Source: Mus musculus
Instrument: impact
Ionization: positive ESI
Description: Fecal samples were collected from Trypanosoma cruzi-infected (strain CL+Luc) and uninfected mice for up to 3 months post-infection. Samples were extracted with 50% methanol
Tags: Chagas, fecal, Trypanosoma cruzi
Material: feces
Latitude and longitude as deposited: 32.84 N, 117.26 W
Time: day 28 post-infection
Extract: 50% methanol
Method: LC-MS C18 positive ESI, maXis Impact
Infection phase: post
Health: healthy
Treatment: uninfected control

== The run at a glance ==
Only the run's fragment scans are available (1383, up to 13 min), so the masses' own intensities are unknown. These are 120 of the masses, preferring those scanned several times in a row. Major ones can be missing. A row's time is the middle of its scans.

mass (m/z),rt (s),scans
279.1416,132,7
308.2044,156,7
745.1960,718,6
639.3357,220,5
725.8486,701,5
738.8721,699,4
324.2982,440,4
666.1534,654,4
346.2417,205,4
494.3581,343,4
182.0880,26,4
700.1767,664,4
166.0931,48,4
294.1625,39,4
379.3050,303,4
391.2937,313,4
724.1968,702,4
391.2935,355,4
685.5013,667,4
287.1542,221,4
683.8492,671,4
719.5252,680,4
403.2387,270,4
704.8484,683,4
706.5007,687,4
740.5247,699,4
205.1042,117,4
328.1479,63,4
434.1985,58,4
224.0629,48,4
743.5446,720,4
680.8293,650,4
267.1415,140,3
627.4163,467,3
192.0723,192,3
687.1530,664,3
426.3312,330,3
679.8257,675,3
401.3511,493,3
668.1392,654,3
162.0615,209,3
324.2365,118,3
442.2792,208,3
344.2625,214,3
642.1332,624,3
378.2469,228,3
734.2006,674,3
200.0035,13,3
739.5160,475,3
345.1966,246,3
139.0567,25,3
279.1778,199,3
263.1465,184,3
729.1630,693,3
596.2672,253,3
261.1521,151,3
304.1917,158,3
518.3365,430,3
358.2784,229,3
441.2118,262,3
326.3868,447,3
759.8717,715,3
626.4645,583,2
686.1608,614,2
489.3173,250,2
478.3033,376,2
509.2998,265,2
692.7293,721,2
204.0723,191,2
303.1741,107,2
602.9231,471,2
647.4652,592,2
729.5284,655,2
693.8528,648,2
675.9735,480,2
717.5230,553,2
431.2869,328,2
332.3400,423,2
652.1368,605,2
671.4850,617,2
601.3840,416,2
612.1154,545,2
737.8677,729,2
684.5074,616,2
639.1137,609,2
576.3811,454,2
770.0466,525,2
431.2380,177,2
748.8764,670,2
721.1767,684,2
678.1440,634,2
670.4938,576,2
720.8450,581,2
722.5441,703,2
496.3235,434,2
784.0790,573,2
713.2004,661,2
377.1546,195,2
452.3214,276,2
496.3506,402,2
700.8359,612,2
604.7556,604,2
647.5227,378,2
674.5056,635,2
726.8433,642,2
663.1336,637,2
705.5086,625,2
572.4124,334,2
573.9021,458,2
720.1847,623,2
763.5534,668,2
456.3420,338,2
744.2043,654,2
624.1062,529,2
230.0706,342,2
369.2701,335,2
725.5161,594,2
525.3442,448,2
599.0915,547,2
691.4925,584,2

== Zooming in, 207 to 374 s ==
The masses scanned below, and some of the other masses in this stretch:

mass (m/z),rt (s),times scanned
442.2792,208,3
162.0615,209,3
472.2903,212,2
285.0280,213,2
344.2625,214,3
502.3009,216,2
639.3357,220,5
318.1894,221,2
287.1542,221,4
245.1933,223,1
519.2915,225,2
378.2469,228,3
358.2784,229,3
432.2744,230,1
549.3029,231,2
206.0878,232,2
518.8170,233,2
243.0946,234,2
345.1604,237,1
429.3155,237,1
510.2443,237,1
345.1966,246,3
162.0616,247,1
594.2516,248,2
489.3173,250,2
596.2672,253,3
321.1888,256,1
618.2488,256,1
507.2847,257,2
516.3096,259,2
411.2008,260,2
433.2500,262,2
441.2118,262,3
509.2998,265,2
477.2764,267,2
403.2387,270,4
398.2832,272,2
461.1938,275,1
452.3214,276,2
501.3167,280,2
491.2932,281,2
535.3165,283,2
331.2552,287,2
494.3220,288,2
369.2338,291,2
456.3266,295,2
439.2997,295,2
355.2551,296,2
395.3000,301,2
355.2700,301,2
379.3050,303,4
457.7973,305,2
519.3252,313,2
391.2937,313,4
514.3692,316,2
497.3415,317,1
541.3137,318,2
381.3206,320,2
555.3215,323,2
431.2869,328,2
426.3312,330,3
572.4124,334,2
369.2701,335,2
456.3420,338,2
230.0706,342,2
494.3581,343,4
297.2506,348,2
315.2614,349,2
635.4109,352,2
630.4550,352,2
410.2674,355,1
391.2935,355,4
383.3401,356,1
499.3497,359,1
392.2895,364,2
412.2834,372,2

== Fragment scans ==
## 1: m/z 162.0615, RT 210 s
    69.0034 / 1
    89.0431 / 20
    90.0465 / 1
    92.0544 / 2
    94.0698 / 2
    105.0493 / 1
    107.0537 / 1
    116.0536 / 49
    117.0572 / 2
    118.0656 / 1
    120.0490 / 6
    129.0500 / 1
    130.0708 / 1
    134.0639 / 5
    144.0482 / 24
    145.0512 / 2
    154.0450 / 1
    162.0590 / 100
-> Likely formula C6H11NO2S ([M+H]+, ion C6H12NO2S+). Confidence 0.85.
Annotated peaks:
  89.0431 C4H9S+ loss of C2H3NO2
  92.0544 C3H10NS+ loss of C3H2O2
  116.0536 C5H10NS+ loss of CH2O2
  120.0490 C4H10NOS+ loss of C2H2O
  134.0639 C5H12NOS+ loss of CO
  144.0482 C6H10NOS+ loss of H2O
  162.0590 precursor

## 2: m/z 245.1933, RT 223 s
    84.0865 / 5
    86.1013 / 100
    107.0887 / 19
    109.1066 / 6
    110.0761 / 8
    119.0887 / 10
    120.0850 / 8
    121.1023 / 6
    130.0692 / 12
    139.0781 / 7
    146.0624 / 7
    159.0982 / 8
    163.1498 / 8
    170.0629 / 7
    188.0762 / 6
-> Not annotated.

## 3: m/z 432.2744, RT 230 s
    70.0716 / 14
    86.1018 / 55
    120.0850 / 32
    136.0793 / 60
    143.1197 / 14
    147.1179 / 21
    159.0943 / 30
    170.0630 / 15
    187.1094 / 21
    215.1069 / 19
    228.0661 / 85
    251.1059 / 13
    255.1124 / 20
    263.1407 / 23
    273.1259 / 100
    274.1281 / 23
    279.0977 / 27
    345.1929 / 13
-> Unassigned.

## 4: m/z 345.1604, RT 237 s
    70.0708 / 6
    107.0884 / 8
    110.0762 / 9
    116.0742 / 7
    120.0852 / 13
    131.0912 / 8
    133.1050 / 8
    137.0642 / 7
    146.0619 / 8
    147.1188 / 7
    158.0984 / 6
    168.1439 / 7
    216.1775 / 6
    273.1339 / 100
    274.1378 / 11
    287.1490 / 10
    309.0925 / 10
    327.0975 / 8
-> Unknown.

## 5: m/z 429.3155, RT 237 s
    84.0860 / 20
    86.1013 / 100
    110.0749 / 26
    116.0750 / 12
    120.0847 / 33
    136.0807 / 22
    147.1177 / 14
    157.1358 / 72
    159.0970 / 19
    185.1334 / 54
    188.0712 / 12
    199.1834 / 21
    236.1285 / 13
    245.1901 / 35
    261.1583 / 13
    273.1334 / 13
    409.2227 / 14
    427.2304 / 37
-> Unknown.

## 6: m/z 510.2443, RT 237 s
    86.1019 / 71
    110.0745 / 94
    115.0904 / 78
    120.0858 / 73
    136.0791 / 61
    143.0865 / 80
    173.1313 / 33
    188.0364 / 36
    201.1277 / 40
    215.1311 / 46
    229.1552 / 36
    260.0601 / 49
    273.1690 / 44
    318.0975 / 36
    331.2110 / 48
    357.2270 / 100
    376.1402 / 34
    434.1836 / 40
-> Not annotated.

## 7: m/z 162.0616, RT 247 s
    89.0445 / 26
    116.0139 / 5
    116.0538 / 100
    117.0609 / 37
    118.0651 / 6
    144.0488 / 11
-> Likely formula C6H11NO2S ([M+H]+, ion C6H12NO2S+). Confidence 0.82.
Annotated peaks:
  116.0538 C5H10NS+ loss of CH2O2
  144.0488 C6H10NOS+ loss of H2O

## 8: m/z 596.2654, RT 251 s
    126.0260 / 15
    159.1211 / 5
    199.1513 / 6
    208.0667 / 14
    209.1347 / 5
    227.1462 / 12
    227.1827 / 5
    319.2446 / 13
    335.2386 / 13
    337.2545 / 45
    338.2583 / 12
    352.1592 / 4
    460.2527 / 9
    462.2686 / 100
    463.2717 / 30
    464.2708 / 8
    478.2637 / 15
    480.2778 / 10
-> Tentatively 3-Sulfocholyltaurine, CC(CCC(=O)NCCS(=O)(=O)O)C1CCC2C3C(O)CC4CC(OS(=O)(=O)O)CCC4(C)C3CC(O)C12C or a related isomer (C26H45NO10S2, [M+H]+). Confidence 0.52. Likely class: Steroids and steroid derivatives.
Possible structures for C26H45NO10S2 [M+H]+ (probability):
  0.40 3-Sulfocholyltaurine, CC(CCC(=O)NCCS(=O)(=O)O)C1CCC2C3C(O)CC4CC(OS(=O)(=O)O)CCC4(C)C3CC(O)C12C
  0.13 CC(CCC(=O)NCCS(=O)(=O)O)C1CCC2C3C(OS(=O)(=O)O)CC4CC(O)CCC4(C)C3CC(O)C12C
  0.06 CC(CCC(=O)NCCS(=O)(=O)O)C1CCC2C3C(OS(=O)(=O)O)C(O)C4CC(O)CCC4(C)C3CCC12C
  0.41 something else
Annotated peaks:
  159.1211 C9H19S+
  199.1513 C12H23S+
  208.0667 C7H14NO4S+
  209.1347 C16H17+
  335.2386 C24H31O+
  337.2545 C24H33O+

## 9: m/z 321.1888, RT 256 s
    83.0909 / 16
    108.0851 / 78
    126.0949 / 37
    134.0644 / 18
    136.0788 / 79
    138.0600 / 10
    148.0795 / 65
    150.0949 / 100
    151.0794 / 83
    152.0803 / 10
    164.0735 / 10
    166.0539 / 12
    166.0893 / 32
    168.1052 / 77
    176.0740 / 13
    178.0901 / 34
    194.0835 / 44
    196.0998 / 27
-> Ranked ion formulas (unconfirmed): C14H29N2O4S+, score 0.18.

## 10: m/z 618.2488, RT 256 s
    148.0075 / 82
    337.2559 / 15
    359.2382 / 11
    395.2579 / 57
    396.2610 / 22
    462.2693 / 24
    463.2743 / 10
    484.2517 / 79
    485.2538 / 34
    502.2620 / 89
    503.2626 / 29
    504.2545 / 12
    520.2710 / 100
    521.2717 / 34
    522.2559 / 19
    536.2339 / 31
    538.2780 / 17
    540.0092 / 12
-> Appears at about the same time as scan 8, and the two masses fit one molecule, C26H45NO10S2, as [M+H]+ there and [M+Na]+ here. Going by this scan only: Ion formula probably C26H46NNaO10PS+. Confidence 0.58.
Possible structures for C26H46NO10PS [M+Na]+ (probability):
  0.15 CC(CCC(=O)NCCS(=O)(=O)O)C1CCC2C3C(O)CC4CC(OP(=O)(O)O)CCC4(C)C3CC(O)C12C
  0.85 something else
Annotated peaks:
  148.0075 C4H6NO3S+

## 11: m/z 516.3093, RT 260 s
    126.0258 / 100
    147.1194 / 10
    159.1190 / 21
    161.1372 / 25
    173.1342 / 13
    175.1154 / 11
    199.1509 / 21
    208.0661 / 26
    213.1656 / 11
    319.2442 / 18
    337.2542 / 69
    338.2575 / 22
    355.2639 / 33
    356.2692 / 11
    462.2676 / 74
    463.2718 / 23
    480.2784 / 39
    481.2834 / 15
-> Unassigned.

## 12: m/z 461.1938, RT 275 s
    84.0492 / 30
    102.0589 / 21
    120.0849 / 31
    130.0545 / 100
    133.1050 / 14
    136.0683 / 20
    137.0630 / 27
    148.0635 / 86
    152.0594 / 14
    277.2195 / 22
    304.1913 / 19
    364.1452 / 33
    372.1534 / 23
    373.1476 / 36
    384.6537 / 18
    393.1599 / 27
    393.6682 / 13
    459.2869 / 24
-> No annotation.

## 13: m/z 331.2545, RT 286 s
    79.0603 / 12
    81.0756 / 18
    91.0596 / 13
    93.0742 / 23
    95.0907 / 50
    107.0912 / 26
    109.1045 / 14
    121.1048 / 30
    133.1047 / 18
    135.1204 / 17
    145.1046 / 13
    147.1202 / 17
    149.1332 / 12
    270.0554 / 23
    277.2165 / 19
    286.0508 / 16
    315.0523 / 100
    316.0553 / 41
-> Not annotated.

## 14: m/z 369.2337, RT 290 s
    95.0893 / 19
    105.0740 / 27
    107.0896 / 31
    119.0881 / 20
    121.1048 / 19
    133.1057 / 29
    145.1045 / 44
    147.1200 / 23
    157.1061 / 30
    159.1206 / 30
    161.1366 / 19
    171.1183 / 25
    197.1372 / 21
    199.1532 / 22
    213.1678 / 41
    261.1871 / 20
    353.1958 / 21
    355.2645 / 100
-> Unassigned.

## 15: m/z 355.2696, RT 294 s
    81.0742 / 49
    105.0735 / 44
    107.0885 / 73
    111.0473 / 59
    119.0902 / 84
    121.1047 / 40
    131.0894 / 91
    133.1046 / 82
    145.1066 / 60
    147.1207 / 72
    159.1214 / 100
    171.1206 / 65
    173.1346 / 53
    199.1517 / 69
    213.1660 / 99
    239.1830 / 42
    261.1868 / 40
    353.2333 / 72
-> Ranked ion formulas (unconfirmed): C21H39O2S+, score 0.28.

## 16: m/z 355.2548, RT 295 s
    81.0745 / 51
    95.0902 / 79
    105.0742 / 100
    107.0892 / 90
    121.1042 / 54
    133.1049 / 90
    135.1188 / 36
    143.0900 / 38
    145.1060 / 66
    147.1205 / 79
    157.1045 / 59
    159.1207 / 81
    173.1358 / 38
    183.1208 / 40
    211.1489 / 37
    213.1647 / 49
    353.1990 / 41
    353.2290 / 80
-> Not annotated.

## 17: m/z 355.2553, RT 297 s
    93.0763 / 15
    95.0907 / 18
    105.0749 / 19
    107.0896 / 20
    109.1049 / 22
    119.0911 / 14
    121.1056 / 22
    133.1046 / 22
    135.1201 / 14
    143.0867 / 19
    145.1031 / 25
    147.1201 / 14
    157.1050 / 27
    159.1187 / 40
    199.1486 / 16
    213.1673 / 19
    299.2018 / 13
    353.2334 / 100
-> No annotation.

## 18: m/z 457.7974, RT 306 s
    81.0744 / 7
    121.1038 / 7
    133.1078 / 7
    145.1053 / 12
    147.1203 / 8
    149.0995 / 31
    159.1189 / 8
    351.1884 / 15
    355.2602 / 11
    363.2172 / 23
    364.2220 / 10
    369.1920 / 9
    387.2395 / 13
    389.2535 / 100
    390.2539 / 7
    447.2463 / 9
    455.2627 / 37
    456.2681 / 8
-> Unknown.

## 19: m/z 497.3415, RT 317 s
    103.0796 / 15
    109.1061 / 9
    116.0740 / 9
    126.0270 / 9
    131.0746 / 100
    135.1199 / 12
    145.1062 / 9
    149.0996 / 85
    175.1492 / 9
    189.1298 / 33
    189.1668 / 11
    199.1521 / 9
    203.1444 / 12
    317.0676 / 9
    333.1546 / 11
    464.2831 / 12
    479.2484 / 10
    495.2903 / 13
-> Ion formula probably C27H49N2O4S+. Another ion of the same compound would help confirm this. Confidence 0.53.
Annotated peaks:
  145.1062 C8H17S+
  149.0996 C7H17OS+
  189.1298 C13H17O+
  189.1668 C11H25S+
  199.1521 C12H23S+
  203.1444 C14H19O+

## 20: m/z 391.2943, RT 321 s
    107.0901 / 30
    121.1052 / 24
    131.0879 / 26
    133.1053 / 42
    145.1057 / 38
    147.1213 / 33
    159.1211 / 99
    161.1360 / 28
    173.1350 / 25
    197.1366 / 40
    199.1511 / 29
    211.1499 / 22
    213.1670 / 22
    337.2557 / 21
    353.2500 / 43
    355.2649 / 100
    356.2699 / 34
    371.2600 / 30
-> Unknown.

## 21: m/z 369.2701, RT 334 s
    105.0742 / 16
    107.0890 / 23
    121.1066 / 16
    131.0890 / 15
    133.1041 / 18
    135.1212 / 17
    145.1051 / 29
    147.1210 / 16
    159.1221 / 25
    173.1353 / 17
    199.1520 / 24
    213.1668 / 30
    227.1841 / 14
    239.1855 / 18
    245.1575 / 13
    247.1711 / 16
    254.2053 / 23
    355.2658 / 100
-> Ranked ion formulas (unconfirmed): C19H37N4OS+, score 0.11.

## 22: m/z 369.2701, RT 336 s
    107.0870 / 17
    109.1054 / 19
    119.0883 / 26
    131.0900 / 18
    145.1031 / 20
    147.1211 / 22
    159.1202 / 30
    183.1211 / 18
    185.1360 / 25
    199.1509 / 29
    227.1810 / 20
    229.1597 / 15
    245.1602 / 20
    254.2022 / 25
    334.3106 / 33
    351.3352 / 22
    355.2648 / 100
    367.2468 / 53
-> No confident match or formula.

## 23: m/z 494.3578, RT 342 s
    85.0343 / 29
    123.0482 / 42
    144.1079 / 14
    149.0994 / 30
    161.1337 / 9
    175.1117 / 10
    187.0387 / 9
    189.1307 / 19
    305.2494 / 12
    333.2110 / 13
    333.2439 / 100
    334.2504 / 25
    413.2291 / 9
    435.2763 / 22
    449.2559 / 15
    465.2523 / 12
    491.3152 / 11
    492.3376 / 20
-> Unknown.

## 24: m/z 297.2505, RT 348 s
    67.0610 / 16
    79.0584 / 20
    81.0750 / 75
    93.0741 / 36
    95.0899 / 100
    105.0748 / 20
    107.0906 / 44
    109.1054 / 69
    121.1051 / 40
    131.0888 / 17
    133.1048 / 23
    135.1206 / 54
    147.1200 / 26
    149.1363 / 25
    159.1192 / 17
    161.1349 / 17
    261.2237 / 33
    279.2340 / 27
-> Unknown.

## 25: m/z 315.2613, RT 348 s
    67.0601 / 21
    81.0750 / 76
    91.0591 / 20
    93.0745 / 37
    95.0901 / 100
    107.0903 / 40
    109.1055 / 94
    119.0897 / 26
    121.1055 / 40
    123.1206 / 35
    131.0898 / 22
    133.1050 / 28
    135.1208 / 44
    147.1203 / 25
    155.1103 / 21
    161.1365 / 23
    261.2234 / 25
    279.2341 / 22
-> Not annotated.

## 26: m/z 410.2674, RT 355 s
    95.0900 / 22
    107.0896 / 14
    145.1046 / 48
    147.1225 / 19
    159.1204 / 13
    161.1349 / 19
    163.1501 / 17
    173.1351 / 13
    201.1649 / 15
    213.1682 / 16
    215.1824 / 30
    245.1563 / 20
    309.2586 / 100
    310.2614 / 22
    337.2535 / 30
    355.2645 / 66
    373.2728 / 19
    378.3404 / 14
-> Unassigned.

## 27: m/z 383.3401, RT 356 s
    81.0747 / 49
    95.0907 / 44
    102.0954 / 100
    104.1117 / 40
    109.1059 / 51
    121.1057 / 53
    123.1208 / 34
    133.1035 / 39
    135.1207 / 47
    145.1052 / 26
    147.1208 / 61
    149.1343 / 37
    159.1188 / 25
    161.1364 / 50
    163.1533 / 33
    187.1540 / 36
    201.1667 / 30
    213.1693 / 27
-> No confident match or formula.

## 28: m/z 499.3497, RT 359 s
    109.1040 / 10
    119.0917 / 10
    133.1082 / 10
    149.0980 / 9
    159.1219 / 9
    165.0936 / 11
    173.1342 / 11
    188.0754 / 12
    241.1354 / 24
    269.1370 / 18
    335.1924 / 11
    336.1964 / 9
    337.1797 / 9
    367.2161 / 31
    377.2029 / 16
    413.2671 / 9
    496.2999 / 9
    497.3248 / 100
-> Unknown.

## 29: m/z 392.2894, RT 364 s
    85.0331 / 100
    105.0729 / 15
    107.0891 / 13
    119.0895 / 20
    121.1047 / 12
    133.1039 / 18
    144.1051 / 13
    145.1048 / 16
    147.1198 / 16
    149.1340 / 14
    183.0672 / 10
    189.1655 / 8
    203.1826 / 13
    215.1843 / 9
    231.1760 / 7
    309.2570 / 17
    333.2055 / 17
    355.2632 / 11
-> Ion formula probably C24H39O4+. What was isolated is the M+1 isotope of that ion.

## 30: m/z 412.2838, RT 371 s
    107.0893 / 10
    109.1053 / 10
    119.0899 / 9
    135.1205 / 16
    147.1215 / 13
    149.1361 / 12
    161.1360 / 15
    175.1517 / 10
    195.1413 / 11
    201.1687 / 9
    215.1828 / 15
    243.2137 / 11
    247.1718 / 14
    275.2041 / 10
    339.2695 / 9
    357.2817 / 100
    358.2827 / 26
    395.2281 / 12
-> Ion formula probably C26H38NO3+. The call may need more than this one scan. Confidence 0.61.
Annotated peaks:
  215.1828 C16H23+
  243.2137 C18H27+
  247.1718 C16H23O2+
  275.2041 C18H27O2+
  339.2695 C24H35O+ loss of C2H3NO2
  357.2817 C24H37O2+ loss of C2HNO

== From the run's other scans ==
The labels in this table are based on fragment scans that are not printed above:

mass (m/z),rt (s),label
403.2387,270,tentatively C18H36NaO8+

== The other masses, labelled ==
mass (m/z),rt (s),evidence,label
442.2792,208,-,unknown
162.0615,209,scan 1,probably C6H11NO2S [M+H]+
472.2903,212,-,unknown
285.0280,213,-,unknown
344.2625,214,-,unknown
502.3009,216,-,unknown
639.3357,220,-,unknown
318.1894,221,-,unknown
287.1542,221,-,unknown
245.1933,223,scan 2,unknown
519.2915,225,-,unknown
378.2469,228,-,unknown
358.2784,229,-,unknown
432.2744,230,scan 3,unknown
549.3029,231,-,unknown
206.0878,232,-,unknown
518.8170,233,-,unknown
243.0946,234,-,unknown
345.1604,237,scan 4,unknown
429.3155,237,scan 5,unknown
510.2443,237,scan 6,unknown
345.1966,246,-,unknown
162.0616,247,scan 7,probably C6H11NO2S [M+H]+
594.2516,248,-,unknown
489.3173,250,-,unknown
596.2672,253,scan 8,"tentatively 3-Sulfocholyltaurine or an isomer, C26H45NO10S2 [M+H]+"
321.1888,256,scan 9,unknown
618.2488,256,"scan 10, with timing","tentatively C26H46NNaO10PS+, though it may just be [M+Na]+ of the molecule that gives 596.2672 (tentatively 3-Sulfocholyltaurine or an isomer)"
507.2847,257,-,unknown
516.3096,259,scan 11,unknown
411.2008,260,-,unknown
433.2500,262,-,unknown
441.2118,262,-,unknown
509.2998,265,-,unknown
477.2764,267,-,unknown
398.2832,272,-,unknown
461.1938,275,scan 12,unknown
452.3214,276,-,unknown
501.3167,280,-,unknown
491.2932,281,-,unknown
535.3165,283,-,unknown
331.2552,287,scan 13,unknown
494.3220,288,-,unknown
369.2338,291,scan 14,unknown
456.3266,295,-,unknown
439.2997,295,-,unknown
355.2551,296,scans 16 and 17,unknown
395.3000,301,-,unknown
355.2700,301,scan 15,unknown
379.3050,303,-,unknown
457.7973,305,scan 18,unknown
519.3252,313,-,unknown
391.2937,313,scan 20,unknown
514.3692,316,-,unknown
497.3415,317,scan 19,tentatively C27H49N2O4S+
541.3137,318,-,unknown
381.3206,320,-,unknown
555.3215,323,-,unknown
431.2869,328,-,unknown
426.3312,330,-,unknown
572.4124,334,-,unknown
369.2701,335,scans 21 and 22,unknown
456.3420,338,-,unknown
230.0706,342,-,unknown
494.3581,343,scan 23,unknown
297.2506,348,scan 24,unknown
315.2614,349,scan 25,unknown
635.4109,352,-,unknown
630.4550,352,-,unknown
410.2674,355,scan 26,unknown
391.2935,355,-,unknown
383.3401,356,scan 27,unknown
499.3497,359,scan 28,unknown
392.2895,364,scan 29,perhaps an isotope peak of C24H39O4+
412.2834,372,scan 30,tentatively C26H38NO3+